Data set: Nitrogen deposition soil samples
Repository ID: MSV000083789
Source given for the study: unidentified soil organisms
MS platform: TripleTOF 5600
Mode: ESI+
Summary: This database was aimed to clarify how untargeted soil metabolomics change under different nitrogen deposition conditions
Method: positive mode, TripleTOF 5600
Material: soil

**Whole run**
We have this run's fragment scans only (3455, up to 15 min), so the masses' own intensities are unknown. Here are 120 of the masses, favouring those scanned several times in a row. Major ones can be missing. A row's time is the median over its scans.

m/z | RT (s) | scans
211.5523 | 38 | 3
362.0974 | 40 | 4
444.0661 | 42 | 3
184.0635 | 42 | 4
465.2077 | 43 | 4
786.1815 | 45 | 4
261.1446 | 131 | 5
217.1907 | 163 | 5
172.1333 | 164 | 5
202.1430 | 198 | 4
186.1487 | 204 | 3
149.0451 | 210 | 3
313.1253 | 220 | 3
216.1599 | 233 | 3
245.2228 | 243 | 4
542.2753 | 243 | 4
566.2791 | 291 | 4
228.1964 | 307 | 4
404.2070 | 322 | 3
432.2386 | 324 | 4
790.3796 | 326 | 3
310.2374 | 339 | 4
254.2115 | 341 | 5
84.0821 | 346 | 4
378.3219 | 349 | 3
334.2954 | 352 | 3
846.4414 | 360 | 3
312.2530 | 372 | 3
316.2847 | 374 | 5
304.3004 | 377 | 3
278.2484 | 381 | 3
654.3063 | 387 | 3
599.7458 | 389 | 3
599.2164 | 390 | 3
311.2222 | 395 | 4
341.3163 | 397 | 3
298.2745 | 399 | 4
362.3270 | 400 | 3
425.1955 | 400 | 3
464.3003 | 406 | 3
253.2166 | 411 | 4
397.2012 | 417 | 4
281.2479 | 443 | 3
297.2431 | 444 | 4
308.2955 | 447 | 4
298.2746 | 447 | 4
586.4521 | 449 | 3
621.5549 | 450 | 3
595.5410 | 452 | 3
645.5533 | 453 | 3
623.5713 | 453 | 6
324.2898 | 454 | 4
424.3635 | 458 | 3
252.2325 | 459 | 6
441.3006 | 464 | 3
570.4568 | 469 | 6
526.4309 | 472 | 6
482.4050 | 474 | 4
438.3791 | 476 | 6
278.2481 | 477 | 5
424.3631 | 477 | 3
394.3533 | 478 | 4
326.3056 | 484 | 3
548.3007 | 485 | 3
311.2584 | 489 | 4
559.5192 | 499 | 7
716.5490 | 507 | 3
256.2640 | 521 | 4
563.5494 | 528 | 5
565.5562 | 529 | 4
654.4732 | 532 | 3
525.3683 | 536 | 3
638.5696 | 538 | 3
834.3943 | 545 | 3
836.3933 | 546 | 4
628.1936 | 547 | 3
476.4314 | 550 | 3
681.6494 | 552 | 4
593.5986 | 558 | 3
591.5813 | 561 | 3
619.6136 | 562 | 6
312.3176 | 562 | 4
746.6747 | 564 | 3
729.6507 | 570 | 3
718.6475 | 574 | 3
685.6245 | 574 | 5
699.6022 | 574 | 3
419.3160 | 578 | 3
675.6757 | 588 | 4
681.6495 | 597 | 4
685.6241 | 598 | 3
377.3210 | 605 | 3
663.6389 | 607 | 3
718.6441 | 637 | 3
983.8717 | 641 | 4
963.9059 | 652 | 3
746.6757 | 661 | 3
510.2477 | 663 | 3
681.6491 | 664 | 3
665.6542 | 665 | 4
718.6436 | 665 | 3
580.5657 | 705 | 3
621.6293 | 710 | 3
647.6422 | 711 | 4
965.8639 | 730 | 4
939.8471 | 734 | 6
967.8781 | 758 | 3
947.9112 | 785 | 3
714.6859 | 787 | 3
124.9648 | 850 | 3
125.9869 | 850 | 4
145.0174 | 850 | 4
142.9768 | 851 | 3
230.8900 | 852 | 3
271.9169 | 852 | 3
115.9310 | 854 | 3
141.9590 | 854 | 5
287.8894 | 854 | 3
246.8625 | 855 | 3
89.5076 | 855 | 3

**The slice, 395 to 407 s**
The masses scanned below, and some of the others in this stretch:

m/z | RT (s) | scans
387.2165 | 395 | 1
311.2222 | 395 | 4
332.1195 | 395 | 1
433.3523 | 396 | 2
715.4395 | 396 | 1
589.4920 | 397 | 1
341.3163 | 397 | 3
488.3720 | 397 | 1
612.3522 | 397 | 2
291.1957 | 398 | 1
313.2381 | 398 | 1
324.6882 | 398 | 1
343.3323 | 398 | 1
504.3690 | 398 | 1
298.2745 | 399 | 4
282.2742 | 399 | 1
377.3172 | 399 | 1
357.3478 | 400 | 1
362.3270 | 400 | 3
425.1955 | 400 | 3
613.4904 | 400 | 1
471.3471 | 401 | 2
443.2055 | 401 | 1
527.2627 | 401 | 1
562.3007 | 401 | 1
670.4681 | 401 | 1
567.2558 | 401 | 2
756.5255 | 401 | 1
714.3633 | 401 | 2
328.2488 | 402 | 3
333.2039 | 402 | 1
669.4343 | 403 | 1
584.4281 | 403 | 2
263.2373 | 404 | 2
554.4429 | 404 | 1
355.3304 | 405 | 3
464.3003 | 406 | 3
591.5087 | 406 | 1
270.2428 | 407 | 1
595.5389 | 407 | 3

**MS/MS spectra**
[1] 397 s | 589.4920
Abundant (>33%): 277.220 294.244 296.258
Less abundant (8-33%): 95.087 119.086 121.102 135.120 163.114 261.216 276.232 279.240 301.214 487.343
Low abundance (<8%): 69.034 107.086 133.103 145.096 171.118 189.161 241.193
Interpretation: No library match. No confident formula. By mass alone: 133.103 C10H13+, 121.102 C9H13+, 119.086 C9H11+, 95.087 C7H11+.

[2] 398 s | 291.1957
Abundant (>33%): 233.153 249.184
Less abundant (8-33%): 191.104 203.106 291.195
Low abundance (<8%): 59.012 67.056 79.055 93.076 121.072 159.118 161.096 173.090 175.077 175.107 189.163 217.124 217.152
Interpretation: Fragment formulas: 249.184 C16H25O2+, 233.153 C15H21O2+. Composition C18H27O3+; not identified further. Estimated probability 1.00.
Ranked candidates:
COC(=O)CC(O)c1cc(C(C)(C)C)c(O)c(C(C)(C)C)c1 as [M+H-H2O]+, p=8%
1-(3,5-ditert-butyl-4-hydroxyphenyl)butane-1,3-dione, CC(=O)CC(=O)c1cc(C(C)(C)C)c(O)c(C(C)(C)C)c1 as [M+H]+, p=5%
other, p=87%

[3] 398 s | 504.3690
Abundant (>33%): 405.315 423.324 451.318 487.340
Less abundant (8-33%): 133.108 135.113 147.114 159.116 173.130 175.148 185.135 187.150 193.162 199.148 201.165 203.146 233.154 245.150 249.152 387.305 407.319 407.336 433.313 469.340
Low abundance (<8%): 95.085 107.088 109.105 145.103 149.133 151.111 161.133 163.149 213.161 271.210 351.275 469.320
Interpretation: Fragment formulas: 487.340 C30H47O5+, 451.318 C30H43O3+, 433.313 C30H41O2+, 423.324 C29H43O2+, 405.315 C29H41O+, 187.150 C14H19+. Ion C30H50NO5+, likely [M+NH4]+ of C30H46O5; structure open. Estimated probability 0.95.

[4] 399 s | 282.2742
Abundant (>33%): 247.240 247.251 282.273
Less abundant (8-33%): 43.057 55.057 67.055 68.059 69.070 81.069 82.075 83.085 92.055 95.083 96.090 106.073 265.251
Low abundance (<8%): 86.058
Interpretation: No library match. No confident formula. By mass alone: 69.070 C5H9+, 67.055 C5H7+.

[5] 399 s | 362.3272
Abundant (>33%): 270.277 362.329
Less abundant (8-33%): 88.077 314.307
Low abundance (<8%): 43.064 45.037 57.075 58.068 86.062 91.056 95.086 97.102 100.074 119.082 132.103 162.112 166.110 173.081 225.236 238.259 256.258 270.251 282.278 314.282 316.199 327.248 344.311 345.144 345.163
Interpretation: Composition C20H44NO4+; not identified further. A better scan would help confirm this.

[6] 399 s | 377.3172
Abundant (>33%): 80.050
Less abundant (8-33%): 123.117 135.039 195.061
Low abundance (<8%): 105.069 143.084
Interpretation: Composition C23H41N2O2+; not identified further. A better scan would help confirm this. Estimated probability 0.95.

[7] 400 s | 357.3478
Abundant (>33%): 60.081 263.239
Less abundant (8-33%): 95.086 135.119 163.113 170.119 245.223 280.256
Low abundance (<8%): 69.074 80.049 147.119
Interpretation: Ion formula probably C21H45N2O2+. A better scan would help confirm this. Some main peaks are unassigned, so the spectrum may be mixed.

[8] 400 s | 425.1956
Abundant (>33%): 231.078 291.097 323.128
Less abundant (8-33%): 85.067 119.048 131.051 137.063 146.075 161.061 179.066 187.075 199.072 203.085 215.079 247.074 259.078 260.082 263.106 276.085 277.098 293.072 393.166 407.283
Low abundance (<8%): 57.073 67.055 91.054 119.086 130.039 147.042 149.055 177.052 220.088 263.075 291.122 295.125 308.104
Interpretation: Composition C25H29O6+; not identified further. A better scan would help confirm this. Some main peaks are unassigned, so the spectrum may be mixed.

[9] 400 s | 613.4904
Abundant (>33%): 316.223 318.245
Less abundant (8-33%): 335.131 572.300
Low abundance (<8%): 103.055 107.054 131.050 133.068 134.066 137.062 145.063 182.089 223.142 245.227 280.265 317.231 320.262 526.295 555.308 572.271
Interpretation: Ion formula probably C36H66N2NaO4+. A better scan would help confirm this. Estimated probability 0.81.

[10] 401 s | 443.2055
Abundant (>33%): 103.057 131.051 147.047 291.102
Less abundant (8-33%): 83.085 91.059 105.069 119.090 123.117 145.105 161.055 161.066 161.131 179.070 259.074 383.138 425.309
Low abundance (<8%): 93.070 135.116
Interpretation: Composition C25H31O7+; not identified further. A better scan would help confirm this. Some main peaks are unassigned, so the spectrum may be mixed.

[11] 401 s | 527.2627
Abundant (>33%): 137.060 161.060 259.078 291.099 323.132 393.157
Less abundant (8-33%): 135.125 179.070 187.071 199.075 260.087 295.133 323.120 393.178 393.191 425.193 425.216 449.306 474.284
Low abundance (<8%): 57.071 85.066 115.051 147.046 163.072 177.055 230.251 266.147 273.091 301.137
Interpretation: Peaks explained: 393.157 C20H25O8+, 259.078 C18H11O2+. Ion formula probably C30H39O8+. Estimated probability 0.70.

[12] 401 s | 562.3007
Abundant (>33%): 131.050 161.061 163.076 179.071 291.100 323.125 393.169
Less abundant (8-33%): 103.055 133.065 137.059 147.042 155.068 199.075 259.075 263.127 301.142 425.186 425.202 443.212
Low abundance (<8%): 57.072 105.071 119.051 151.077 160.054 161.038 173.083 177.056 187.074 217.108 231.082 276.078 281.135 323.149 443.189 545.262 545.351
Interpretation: Fragments: 179.071 C10H11O3+, 163.076 C10H11O2+, 161.061 C10H9O2+, 131.050 C9H7O+. Tentatively COc1cc(C(O)C(COC(=O)CC(C)C)Oc2ccc(C=CCOC(=O)CC(C)C)cc2OC)ccc1O or a related isomer (C30H40O9, [M+NH4]+). Estimated probability 0.51.
Ranked candidates for C30H40O9 [M+NH4]+:
COc1cc(C(O)C(COC(=O)CC(C)C)Oc2ccc(C=CCOC(=O)CC(C)C)cc2OC)ccc1O, p=41%
other, p=59%

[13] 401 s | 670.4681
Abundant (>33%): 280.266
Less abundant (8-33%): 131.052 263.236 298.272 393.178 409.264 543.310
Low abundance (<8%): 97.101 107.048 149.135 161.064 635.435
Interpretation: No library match. Tentative formulas, best first: C35H69NNaO7S+, score 0.11. By mass alone: 97.101 C7H13+.

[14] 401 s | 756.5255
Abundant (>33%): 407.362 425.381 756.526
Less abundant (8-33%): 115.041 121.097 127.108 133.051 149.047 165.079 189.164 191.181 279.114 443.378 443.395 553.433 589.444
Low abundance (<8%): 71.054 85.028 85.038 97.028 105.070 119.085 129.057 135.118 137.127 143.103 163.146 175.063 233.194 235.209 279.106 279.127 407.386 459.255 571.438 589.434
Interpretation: Assigned product ions: 589.444 C36H61O6+, 425.381 C30H49O+. Ion formula probably C41H74NO11+. Estimated probability 0.83.

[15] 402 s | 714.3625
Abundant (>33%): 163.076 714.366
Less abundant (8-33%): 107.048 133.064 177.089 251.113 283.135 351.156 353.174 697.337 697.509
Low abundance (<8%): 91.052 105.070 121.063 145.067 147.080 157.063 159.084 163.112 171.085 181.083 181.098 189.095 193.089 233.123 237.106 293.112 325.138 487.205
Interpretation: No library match. No confident formula. Precursor loses NH3 to 697.337. By mass alone: 105.070 C8H9+.

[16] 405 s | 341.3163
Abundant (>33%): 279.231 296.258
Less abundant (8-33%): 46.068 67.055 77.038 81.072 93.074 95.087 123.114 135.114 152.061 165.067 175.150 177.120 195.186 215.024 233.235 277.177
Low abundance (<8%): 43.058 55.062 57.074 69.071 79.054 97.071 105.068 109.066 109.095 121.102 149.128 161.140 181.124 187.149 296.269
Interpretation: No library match. Tentative formulas, best first: C20H41N2O2+, score 0.19. Precursor loses C2H7N to 296.258. By mass alone: 121.102 C9H13+, 95.087 C7H11+, 67.055 C5H7+.

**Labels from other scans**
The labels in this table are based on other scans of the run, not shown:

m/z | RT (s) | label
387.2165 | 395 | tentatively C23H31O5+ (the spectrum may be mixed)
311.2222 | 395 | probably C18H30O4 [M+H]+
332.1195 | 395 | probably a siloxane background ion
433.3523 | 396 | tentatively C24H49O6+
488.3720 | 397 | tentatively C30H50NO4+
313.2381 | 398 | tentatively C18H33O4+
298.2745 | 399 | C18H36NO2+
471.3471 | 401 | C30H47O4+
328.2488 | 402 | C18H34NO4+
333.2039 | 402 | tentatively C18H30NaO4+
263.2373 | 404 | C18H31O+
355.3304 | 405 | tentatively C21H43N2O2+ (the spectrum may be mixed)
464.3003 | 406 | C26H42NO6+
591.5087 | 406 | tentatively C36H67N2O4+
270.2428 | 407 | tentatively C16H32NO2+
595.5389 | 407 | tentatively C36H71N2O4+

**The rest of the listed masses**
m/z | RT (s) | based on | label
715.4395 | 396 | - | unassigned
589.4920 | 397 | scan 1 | unassigned
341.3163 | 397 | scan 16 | unassigned
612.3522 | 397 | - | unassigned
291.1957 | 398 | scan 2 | C18H27O3+
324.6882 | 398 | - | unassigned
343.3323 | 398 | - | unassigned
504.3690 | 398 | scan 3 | probably C30H46O5 [M+NH4]+
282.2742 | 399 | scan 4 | unassigned
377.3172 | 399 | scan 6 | probably C23H41N2O2+
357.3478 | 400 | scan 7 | tentatively C21H45N2O2+ (the spectrum may be mixed)
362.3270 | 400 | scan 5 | probably C20H44NO4+
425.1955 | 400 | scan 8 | probably C25H29O6+ (the spectrum may be mixed)
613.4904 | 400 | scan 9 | tentatively C36H66N2NaO4+
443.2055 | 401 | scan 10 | probably C25H31O7+ (the spectrum may be mixed)
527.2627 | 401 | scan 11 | tentatively C30H39O8+
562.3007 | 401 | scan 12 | tentatively COc1cc(C(O)C(COC(=O)CC(C)C)Oc2ccc(C=CCOC(=O)CC(C)C)cc2OC)ccc1O or an isomer, C30H40O9 [M+NH4]+
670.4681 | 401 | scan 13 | unassigned
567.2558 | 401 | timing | probably [M+Na]+ of the molecule that gives 562.3007 (C30H40O9)
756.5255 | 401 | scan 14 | tentatively C41H74NO11+
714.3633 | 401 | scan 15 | unassigned
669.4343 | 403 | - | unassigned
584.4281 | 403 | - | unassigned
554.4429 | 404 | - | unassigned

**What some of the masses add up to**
- At 401 s, 2 masses probably come from one molecule, tentatively COc1cc(C(O)C(COC(=O)CC(C)C)Oc2ccc(C=CCOC(=O)CC(C)C)cc2OC)ccc1O or an isomer (C30H40O9): 562.3007 [M+NH4]+ and 567.2558 [M+Na]+.